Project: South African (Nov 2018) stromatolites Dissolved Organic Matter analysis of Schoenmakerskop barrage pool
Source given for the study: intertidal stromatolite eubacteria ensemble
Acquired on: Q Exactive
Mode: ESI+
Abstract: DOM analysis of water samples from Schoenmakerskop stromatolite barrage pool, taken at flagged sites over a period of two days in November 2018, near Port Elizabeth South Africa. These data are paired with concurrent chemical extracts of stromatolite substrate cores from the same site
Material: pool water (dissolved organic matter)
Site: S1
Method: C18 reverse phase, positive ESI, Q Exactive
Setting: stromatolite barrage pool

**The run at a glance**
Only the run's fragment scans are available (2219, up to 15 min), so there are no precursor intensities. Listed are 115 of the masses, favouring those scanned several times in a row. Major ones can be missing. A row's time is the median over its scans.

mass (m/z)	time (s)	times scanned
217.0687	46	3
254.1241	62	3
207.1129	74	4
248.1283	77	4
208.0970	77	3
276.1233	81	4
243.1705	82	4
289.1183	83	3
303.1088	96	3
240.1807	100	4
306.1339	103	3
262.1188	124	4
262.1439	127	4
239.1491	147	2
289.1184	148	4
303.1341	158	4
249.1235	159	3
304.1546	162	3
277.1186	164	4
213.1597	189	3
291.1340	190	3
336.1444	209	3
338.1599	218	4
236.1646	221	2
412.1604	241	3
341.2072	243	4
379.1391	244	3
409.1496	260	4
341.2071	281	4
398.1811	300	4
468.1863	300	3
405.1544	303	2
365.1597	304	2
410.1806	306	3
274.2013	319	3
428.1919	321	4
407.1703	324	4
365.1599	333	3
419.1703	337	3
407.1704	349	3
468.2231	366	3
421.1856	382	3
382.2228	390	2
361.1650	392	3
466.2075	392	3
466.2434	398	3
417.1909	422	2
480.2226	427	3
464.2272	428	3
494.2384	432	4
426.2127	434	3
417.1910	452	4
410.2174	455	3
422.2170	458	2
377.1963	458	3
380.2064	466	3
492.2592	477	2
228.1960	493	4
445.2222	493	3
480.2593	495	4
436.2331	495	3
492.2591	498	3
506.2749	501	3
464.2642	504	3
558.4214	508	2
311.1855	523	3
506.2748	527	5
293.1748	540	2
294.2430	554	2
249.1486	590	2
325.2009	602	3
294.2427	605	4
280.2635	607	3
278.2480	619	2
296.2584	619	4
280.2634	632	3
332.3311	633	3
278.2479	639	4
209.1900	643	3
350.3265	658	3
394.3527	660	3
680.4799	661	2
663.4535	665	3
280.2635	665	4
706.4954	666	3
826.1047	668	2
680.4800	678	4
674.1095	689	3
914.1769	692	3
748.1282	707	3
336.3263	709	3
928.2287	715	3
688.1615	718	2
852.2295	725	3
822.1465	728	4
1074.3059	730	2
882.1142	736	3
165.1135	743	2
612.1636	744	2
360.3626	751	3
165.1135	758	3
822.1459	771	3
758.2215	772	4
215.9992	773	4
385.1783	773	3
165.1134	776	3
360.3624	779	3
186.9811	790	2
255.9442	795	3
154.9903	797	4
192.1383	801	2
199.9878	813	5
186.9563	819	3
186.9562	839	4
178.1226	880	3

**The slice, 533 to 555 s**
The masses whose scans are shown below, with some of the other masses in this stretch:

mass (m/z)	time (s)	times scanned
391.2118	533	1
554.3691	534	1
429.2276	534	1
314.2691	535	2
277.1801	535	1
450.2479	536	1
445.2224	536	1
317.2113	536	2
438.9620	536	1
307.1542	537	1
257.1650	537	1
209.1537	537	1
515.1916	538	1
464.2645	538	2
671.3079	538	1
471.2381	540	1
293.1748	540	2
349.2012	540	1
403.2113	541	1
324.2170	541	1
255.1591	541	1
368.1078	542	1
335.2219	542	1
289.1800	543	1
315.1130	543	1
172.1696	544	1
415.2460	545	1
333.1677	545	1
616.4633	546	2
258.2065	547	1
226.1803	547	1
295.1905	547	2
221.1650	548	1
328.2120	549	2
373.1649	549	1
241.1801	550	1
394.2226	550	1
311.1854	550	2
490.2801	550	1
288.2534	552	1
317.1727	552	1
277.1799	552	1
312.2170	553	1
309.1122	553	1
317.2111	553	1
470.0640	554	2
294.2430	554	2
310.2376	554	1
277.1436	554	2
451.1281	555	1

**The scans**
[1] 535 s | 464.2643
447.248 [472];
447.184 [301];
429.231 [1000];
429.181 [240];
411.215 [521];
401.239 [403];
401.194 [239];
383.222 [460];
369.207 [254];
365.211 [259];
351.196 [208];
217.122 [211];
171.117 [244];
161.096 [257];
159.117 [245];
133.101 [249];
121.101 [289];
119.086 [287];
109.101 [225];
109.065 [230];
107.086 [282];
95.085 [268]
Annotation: C25H38NO7+; most likely C25H34O7 as [M+NH4]+. No structure assigned.
Peaks:
- 95.085: C7H11+
- 107.086: C8H11+
- 109.065: C7H9O+
- 109.101: C8H13+
- 119.086: C9H11+
- 121.101: C9H13+
- 133.101: C10H13+
- 159.117: C12H15+
- 161.096: C11H13O+
- 171.117: C13H15+
- 217.122: C14H17O2+
- 351.196: C23H27O3+
- 365.211: C24H29O3+
- 383.222: C24H31O4+

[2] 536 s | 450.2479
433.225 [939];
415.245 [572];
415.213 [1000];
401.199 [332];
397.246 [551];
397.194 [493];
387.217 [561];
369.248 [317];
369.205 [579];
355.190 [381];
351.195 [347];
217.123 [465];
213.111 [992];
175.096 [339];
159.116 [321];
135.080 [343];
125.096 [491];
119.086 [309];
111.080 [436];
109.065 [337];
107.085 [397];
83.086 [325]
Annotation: Best ion formula, uncertain: C24H36NO7+. A better scan would help confirm this.
Peaks:
- 83.086: C6H11+
- 107.085: C8H11+
- 109.065: C7H9O+
- 111.080: C7H11O+
- 119.086: C9H11+
- 125.096: C8H13O+
- 135.080: C9H11O+
- 159.116: C12H15+
- 175.096: C8H15O4+
- 213.111: C11H17O4+
- 217.123: C14H17O2+
- 351.195: C23H27O3+
- 355.190: C22H27O4+
- 387.217: C23H31O5+ (CH5NO2 lost)
- 397.246: C21H35NO6+•

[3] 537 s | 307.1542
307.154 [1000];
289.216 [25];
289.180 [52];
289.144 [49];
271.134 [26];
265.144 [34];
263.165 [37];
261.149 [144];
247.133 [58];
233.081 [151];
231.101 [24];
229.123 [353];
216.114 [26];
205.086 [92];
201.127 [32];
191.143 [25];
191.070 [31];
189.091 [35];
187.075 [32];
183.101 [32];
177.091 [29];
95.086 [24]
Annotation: C17H23O5+; most likely C17H22O5 as [M+H]+. No structure assigned.
Peaks:
- 95.086: C7H11+
- 177.091: C11H13O2+
- 183.101: C10H15O3+
- 187.075: C12H11O2+
- 189.091: C12H13O2+
- 191.070: C11H11O3+
- 191.143: C13H19O+
- 201.127: C14H17O+
- 205.086: C12H13O3+
- 229.123: C15H17O2+ (C2H6O3 lost)
- 231.101: C14H15O3+ (C3H8O2 lost)
- 233.081: C13H13O4+ (C4H10O lost)
- 247.133: C15H19O3+ (C2H4O2 lost)
- 261.149: C16H21O3+ (CH2O2 lost)
- 263.165: C16H23O3+ (CO2 lost)
- 265.144: C15H21O4+ (C2H2O lost)
- 271.134: C17H19O3+ (2 H2O lost)
- 289.144: C17H21O4+ (H2O lost)
- 307.154: C17H23O5+ (precursor)

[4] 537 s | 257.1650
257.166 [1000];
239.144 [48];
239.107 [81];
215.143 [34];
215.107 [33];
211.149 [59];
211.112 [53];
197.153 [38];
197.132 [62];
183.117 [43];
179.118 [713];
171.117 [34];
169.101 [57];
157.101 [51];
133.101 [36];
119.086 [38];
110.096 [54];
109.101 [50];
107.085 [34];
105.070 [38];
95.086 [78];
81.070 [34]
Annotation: Precursor loses C6H6 to 179.118. Tentative formulas, best first: C16H21N2O+ 0.65. The first would be C16H20N2O as [M+H]+. Under C16H21N2O+: assigned ions: 215.143 C15H19O+, 211.112 C15H15O+, 197.132 C15H17+, 183.117 C14H15+, 179.118 C10H15N2O+, 171.117 C13H15+, 169.101 C13H13+, 157.101 C12H13+, 133.101 C10H13+, 119.086 C9H11+, 110.096 C7H12N+, 109.101 C8H13+, 107.085 C8H11+, 105.070 C8H9+, 95.086 C7H11+, 81.070 C6H9+.

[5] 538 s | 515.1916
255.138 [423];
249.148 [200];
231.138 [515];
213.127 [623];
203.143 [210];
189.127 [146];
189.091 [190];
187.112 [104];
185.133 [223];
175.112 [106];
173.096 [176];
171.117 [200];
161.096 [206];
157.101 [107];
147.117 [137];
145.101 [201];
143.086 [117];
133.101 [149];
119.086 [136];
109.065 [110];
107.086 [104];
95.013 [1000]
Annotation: C27H31O10+; most likely C27H30O10 as [M+H]+. No structure assigned. Class: Prenol lipids.
Peaks:
- 95.013: C5H3O2+
- 107.086: C8H11+
- 109.065: C7H9O+
- 119.086: C9H11+
- 133.101: C10H13+
- 143.086: C11H11+
- 145.101: C11H13+
- 147.117: C11H15+
- 157.101: C12H13+
- 161.096: C11H13O+
- 171.117: C13H15+
- 173.096: C12H13O+
- 175.112: C12H15O+
- 185.133: C14H17+
- 187.112: C13H15O+
- 189.091: C12H13O2+
- 189.127: C13H17O+
- 203.143: C14H19O+
- 213.127: C15H17O+
- 231.138: C15H19O2+
- 249.148: C15H21O3+
- 255.138: C17H19O2+

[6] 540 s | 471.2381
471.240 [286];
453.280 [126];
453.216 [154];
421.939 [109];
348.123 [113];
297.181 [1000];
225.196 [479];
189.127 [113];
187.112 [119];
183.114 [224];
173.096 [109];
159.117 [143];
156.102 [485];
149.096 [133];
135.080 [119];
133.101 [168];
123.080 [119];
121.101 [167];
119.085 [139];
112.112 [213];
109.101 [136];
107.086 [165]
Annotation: Best ion formula, uncertain: C27H35O7+. A better scan would help confirm this.

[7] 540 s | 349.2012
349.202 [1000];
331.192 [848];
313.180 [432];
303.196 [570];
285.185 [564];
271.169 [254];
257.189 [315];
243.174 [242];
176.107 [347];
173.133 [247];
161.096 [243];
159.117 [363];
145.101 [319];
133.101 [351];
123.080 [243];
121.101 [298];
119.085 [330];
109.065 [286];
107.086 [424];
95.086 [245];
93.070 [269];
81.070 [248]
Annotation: C20H29O5+; most likely C20H28O5 as [M+H]+. No structure assigned.
Peaks:
- 81.070: C6H9+
- 93.070: C7H9+
- 95.086: C7H11+
- 107.086: C8H11+
- 109.065: C7H9O+
- 119.085: C9H11+
- 121.101: C9H13+
- 123.080: C8H11O+
- 133.101: C10H13+
- 145.101: C11H13+
- 159.117: C12H15+
- 161.096: C11H13O+
- 173.133: C13H17+
- 243.174: C17H23O+
- 257.189: C18H25O+ (C2H4O4 lost)
- 271.169: C18H23O2+ (C2H6O3 lost)
- 285.185: C19H25O2+ (CH2O2 + H2O lost)
- 303.196: C19H27O3+ (CH2O2 lost)
- 313.180: C20H25O3+ (2 H2O lost)
- 349.202: C20H29O5+ (precursor)

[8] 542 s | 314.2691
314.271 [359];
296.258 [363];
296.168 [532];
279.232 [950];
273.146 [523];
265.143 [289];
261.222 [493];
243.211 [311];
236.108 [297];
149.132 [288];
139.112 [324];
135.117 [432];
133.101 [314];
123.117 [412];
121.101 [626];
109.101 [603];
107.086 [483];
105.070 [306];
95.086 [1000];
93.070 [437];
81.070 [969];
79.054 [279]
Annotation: Ion formula C18H36NO3+; adduct and structure open.
Peaks:
- 79.054: C6H7+
- 81.070: C6H9+
- 93.070: C7H9+
- 95.086: C7H11+
- 105.070: C8H9+
- 107.086: C8H11+
- 109.101: C8H13+
- 121.101: C9H13+
- 123.117: C9H15+
- 133.101: C10H13+
- 135.117: C10H15+
- 139.112: C9H15O+
- 149.132: C11H17+
- 243.211: C18H27+
- 261.222: C18H29O+ (2 H2O + NH3 lost)
- 279.232: C18H31O2+ (H2O + NH3 lost)
- 296.258: C18H34NO2+ (H2O lost)
- 314.271: C18H36NO3+ (precursor)

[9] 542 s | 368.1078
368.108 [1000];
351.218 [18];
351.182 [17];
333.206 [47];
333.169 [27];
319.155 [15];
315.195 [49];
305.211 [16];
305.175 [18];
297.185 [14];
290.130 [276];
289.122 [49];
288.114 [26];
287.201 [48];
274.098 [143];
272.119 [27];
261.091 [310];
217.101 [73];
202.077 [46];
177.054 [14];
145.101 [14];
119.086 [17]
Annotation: Tentatively CC(C)c1nc(N(C)S(C)(=O)=O)nc(-c2ccc(F)cc2)c1C(=O)O or a related isomer (C16H18FN3O4S, [M+H]+).
Structure candidates for C16H18FN3O4S [M+H]+, most likely first:
- CC(C)c1nc(N(C)S(C)(=O)=O)nc(-c2ccc(F)cc2)c1C(=O)O (0.28)
- not listed (0.72)
Peaks:
- 177.054: C10H9O3+
- 202.077: C11H9FN3+
- 261.091: C10H17N2O4S+
- 272.119: C15H15FN3O+ (CH4O3S lost)
- 274.098: C14H13FN3O2+ (C2H6O2S lost)
- 288.114: C15H15FN3O2+ (CH4O2S lost)
- 289.122: C15H16FN3O2+•
- 290.130: C15H17FN3O2+ (CH2O2S lost)
- 368.108: C16H19FN3O4S+ (precursor)

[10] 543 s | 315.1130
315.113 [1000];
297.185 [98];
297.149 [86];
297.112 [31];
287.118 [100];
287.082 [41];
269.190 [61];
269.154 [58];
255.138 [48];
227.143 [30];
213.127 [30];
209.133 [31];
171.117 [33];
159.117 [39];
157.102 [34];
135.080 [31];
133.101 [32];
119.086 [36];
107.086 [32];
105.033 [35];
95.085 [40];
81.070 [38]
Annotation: Precursor loses CO to 287.118, C2H4 to 287.082. Small ions: 171.117 C13H15+, 159.117 C12H15+, 157.102 C12H13+, 135.080 C9H11O+, 133.101 C10H13+, 119.086 C9H11+, 107.086 C8H11+, 95.085 C7H11+, 81.070 C6H9+.

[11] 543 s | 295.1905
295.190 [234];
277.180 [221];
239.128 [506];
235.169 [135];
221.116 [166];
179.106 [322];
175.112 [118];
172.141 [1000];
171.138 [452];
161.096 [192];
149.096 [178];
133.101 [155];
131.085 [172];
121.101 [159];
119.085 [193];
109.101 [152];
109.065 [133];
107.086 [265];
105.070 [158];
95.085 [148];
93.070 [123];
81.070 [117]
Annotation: Ion formula C17H27O4+; adduct and structure open.
Peaks:
- 81.070: C6H9+
- 93.070: C7H9+
- 95.085: C7H11+
- 105.070: C8H9+
- 107.086: C8H11+
- 109.065: C7H9O+
- 109.101: C8H13+
- 119.085: C9H11+
- 121.101: C9H13+
- 131.085: C10H11+
- 133.101: C10H13+
- 149.096: C10H13O+
- 161.096: C11H13O+
- 171.138: C10H19O2+
- 175.112: C12H15O+
- 179.106: C11H15O2+
- 221.116: C13H17O3+ (C4H10O lost)
- 235.169: C15H23O2+ (C2H4O2 lost)
- 239.128: C13H19O4+ (C4H8 lost)
- 277.180: C17H25O3+ (H2O lost)
- 295.190: C17H27O4+ (precursor)

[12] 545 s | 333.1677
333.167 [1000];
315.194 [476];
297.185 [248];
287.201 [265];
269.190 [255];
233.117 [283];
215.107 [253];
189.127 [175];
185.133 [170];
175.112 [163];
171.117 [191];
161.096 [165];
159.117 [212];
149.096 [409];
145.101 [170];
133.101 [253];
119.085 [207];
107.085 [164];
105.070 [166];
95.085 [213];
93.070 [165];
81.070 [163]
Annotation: Ion formula C17H26NaO5+; adduct and structure open. This ion alone may not settle the call.
Peaks:
- 81.070: C6H9+
- 93.070: C7H9+
- 95.085: C7H11+
- 105.070: C8H9+
- 107.085: C8H11+
- 119.085: C9H11+
- 133.101: C10H13+
- 145.101: C11H13+
- 149.096: C10H13O+
- 159.117: C12H15+
- 161.096: C11H13O+
- 171.117: C13H15+
- 175.112: C12H15O+
- 185.133: C14H17+
- 189.127: C13H17O+
- 215.107: C14H15O2+
- 233.117: C14H17O3+
- 333.167: C17H26NaO5+ (precursor)

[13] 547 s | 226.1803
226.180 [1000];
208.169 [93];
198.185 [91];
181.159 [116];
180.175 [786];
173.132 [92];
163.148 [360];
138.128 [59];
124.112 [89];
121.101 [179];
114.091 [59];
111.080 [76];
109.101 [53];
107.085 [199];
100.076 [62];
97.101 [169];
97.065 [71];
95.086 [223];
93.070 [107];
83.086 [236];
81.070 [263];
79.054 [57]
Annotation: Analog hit: Brassylic acid | O=C(O)CCCCCCCCCCCC(=O)O | [M+H-H2O]+ | delta -0.9840 | +HN -O. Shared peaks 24, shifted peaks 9. That gives C13H24NO2+. Suggests O replaced by NH (such as acid to amide). The scaffold is a hypothesis.
Peaks:
- 79.054: C6H7+
- 81.070: C6H9+
- 83.086: C6H11+
- 93.070: C7H9+
- 95.086: C7H11+
- 97.065: C6H9O+
- 97.101: C7H13+
- 100.076: C5H10NO+
- 107.085: C8H11+
- 109.101: C8H13+
- 111.080: C7H11O+
- 114.091: C6H12NO+
- 121.101: C9H13+
- 124.112: C8H14N+
- 138.128: C9H16N+ (C4H8O2 lost)
- 163.148: C12H19+ (CH5NO2 lost)
- 173.132: C13H17+ (2 H2O + NH3 lost)
- 180.175: C12H22N+ (CH2O2 lost)
- 181.159: C12H21O+ (CH3NO lost)
- 208.169: C13H22NO+ (H2O lost)
- 226.180: C13H24NO2+ (precursor)

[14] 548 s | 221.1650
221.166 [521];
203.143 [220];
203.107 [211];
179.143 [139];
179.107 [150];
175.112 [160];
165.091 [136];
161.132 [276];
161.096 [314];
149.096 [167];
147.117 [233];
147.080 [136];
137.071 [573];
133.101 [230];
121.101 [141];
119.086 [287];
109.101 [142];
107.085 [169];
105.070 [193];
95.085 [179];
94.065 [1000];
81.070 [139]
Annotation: Tentative formulas, best first: C13H21N2O+ 0.68. The first would be C13H20N2O as [M+H]+. Under C13H21N2O+: assigned ions: 179.143 C12H19O+, 175.112 C12H15O+, 161.132 C12H17+, 161.096 C11H13O+, 149.096 C10H13O+, 147.117 C11H15+, 147.080 C10H11O+, 137.071 C7H9N2O+, 133.101 C10H13+, 121.101 C9H13+, 119.086 C9H11+, 109.101 C8H13+, 107.085 C8H11+, 105.070 C8H9+, 95.085 C7H11+, 94.065 C6H8N+, 81.070 C6H9+.

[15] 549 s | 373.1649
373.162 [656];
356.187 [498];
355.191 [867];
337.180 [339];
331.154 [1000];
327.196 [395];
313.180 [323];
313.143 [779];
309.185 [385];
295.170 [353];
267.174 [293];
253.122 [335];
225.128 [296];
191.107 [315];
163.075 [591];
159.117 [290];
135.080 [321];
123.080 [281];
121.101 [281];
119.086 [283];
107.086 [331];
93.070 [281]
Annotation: Ion formula C21H25O6+; adduct and structure open.
Peaks:
- 93.070: C7H9+
- 107.086: C8H11+
- 119.086: C9H11+
- 121.101: C9H13+
- 123.080: C8H11O+
- 135.080: C9H11O+
- 159.117: C12H15+
- 163.075: C10H11O2+
- 191.107: C12H15O2+
- 225.128: C16H17O+
- 253.122: C17H17O2+
- 267.174: C19H23O+
- 295.170: C20H23O2+ (CH2O4 lost)
- 313.143: C19H21O4+ (C2H4O2 lost)
- 331.154: C19H23O5+ (C2H2O lost)
- 373.162: C21H25O6+ (precursor)

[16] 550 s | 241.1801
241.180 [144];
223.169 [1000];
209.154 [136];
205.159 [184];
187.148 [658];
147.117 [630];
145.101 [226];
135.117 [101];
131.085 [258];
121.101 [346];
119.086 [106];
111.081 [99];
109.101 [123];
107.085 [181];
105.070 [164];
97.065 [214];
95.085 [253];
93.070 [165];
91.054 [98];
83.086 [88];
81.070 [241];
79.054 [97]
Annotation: Tentatively the lipid FA 14:2;O (C14H24O3, [M+H]+).
Peaks:
- 79.054: C6H7+
- 81.070: C6H9+
- 83.086: C6H11+
- 91.054: C7H7+
- 93.070: C7H9+
- 95.085: C7H11+
- 97.065: C6H9O+
- 105.070: C8H9+
- 107.085: C8H11+
- 109.101: C8H13+
- 111.081: C7H11O+
- 119.086: C9H11+
- 121.101: C9H13+
- 131.085: C10H11+
- 135.117: C10H15+
- 145.101: C11H13+
- 147.117: C11H15+
- 187.148: C14H19+ (3 H2O lost)
- 205.159: C14H21O+ (2 H2O lost)
- 209.154: C13H21O2+ (CH4O lost)
- 223.169: C14H23O2+ (H2O lost)
- 241.180: C14H25O3+ (precursor)

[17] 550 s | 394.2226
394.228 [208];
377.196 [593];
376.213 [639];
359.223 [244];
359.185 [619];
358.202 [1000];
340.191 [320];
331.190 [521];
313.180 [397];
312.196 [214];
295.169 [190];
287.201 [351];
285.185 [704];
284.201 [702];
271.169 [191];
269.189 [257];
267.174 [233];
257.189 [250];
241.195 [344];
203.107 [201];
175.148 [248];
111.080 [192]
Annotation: Ion formula C21H32NO6+; adduct and structure open.
Peaks:
- 111.080: C7H11O+
- 175.148: C13H19+
- 203.107: C13H15O2+
- 241.195: C18H25+
- 257.189: C18H25O+
- 267.174: C19H23O+
- 269.189: C19H25O+
- 271.169: C18H23O2+
- 284.201: C19H26NO+
- 285.185: C19H25O2+
- 287.201: C19H27O2+
- 295.169: C20H23O2+
- 312.196: C20H26NO2+
- 313.180: C20H25O3+
- 331.190: C20H27O4+ (CH5NO2 lost)
- 340.191: C21H26NO3+ (3 H2O lost)
- 358.202: C21H28NO4+ (2 H2O lost)
- 359.185: C21H27O5+ (H2O + NH3 lost)
- 377.196: C21H29O6+ (NH3 lost)

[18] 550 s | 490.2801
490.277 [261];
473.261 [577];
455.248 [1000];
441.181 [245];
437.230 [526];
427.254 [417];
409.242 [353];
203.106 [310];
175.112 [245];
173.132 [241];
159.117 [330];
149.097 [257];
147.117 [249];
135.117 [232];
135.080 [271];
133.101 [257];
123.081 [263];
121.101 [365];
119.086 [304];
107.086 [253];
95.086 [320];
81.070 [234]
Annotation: C27H40NO7+; most likely C27H36O7 as [M+NH4]+. No structure assigned. A better scan would help confirm this.
Peaks:
- 81.070: C6H9+
- 95.086: C7H11+
- 107.086: C8H11+
- 119.086: C9H11+
- 121.101: C9H13+
- 123.081: C8H11O+
- 133.101: C10H13+
- 135.080: C9H11O+
- 135.117: C10H15+
- 147.117: C11H15+
- 149.097: C10H13O+
- 159.117: C12H15+
- 173.132: C13H17+
- 175.112: C12H15O+
- 203.106: C13H15O2+
- 490.277: C27H40NO7+ (precursor)

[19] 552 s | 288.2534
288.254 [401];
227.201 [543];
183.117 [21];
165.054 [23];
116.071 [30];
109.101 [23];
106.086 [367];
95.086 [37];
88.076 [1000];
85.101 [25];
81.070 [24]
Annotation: Putatively Lauryl diethanolamide (C16H33NO3, [M+H]+): CCCCCCCCCCCC(=O)N(CCO)CCO Branching and double-bond position are not determined by this spectrum. Belongs to Fatty Acyls.
Peaks:
- 81.070: C6H9+
- 85.101: C6H13+
- 88.076: C4H10NO+
- 95.086: C7H11+
- 106.086: C4H12NO2+
- 109.101: C8H13+
- 227.201: C14H27O2+ (C2H7NO lost)
- 288.254: C16H34NO3+ (precursor)

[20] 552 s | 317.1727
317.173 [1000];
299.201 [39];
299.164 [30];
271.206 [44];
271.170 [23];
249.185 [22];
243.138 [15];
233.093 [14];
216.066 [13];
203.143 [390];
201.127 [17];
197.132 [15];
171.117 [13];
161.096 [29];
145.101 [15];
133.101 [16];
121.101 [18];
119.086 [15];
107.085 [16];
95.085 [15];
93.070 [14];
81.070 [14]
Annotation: Ion formula C17H26NaO4+; adduct and structure open. This ion alone may not settle the call.
Peaks:
- 107.085: C8H11+
- 121.101: C9H13+
- 133.101: C10H13+
- 161.096: C11H13O+
- 201.127: C14H17O+
- 203.143: C14H19O+
- 249.185: C16H25O2+ (CHNaO2 lost)
- 317.173: C17H26NaO4+ (precursor)

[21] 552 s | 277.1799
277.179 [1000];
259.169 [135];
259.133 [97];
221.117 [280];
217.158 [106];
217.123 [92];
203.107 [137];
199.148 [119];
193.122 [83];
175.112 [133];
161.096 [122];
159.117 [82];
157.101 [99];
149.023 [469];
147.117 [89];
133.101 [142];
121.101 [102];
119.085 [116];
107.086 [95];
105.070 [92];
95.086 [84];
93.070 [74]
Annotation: Ion formula C17H25O3+; adduct and structure open.
Peaks:
- 93.070: C7H9+
- 95.086: C7H11+
- 105.070: C8H9+
- 107.086: C8H11+
- 119.085: C9H11+
- 121.101: C9H13+
- 133.101: C10H13+
- 147.117: C11H15+
- 149.023: C8H5O3+
- 157.101: C12H13+
- 159.117: C12H15+
- 161.096: C11H13O+
- 175.112: C12H15O+
- 193.122: C12H17O2+ (C5H8O lost)
- 199.148: C15H19+ (C2H6O3 lost)
- 203.107: C13H15O2+ (C4H10O lost)
- 217.123: C14H17O2+ (C3H8O lost)
- 217.158: C15H21O+ (C2H4O2 lost)
- 221.117: C13H17O3+ (C4H8 lost)
- 259.169: C17H23O2+ (H2O lost)
- 277.179: C17H25O3+ (precursor)

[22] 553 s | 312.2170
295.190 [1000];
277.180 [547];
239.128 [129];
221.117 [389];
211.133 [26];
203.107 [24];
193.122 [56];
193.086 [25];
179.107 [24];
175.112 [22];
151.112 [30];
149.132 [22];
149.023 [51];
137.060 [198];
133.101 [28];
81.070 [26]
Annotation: C17H30NO4+; most likely C17H26O4 as [M+NH4]+. No structure assigned.
Peaks:
- 137.060: C8H9O2+
- 149.023: C8H5O3+
- 193.122: C12H17O2+
- 239.128: C13H19O4+ (C4H11N lost)
- 277.180: C17H25O3+ (H2O + NH3 lost)
- 295.190: C17H27O4+ (NH3 lost)

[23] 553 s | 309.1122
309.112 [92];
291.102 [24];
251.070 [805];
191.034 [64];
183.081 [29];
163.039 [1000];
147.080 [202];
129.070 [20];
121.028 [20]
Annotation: C19H17O4+; most likely C19H16O4 as [M+H]+. No structure assigned. Class: Coumarins and derivatives.
Peaks:
- 147.080: C10H11O+
- 163.039: C9H7O3+
- 191.034: C10H7O4+
- 251.070: C16H11O3+ (C3H6O lost)
- 309.112: C19H17O4+ (precursor)

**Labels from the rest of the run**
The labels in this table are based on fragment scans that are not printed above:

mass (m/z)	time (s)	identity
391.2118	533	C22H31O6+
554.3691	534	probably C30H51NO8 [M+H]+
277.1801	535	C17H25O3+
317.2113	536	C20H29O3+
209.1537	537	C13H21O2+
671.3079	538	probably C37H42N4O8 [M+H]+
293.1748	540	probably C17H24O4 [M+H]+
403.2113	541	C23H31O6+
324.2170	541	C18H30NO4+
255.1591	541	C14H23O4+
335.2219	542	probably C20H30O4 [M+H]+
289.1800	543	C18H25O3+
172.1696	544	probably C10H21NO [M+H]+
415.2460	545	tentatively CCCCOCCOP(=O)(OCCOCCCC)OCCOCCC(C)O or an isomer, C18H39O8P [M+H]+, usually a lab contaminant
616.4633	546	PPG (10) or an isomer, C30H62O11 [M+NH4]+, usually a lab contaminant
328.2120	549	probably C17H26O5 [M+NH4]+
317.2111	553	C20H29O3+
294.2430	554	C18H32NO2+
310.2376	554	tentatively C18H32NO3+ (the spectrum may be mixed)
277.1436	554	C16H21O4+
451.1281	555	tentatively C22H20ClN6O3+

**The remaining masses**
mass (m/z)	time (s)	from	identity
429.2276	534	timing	probably [M+H-H2O]+ of the molecule that gives 464.2645 (C25H34O7)
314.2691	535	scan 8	C18H36NO3+
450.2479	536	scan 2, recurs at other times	tentatively C24H36NO7+ (perhaps background, or a peak's tail)
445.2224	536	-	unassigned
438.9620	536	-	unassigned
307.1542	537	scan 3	probably C17H22O5 [M+H]+
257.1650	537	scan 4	unassigned
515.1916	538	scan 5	probably C27H30O10 [M+H]+
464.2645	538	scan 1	probably C25H34O7 [M+NH4]+
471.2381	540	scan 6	tentatively C27H35O7+
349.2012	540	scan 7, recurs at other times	probably C20H28O5 [M+H]+ (perhaps background, or a peak's tail)
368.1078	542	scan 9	tentatively CC(C)c1nc(N(C)S(C)(=O)=O)nc(-c2ccc(F)cc2)c1C(=O)O or an isomer, C16H18FN3O4S [M+H]+
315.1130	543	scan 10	unassigned
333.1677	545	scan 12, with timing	probably [M+Na]+ of the molecule that gives 328.2120 (C17H26O5)
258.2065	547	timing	probably [M+NH4]+ of the molecule that gives 241.1801 (tentatively FA 14:2;O)
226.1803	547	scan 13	C13H24NO2+
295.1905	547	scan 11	C17H27O4+
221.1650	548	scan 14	unassigned
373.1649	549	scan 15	C21H25O6+
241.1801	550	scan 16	tentatively FA 14:2;O, C14H24O3 [M+H]+
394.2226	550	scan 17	C21H32NO6+
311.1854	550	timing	probably [M+H]+ of the molecule that gives 328.2120 (C17H26O5)
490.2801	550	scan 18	probably C27H36O7 [M+NH4]+
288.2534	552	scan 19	putatively Lauryl diethanolamide or an isomer, C16H33NO3 [M+H]+, usually a lab contaminant
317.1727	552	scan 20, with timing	probably [M+Na]+ of the molecule that gives 312.2170 (C17H26O4)
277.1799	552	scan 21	C17H25O3+
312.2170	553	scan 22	probably C17H26O4 [M+NH4]+
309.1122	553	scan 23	probably C19H16O4 [M+H]+
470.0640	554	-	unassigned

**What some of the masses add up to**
- At 538 s, 2 masses probably come from one molecule, C25H34O7: 464.2645 [M+NH4]+ and 429.2276 [M+H-H2O]+.
- At 549 s, 3 masses probably come from one molecule, C17H26O5: 328.2120 [M+NH4]+, 311.1854 [M+H]+ and 333.1677 [M+Na]+.
- At 550 s, 2 masses probably come from one molecule, tentatively FA 14:2;O (C14H24O3): 241.1801 [M+H]+ and 258.2065 [M+NH4]+.
- At 553 s, 2 masses probably come from one molecule, C17H26O4: 312.2170 [M+NH4]+ and 317.1727 [M+Na]+.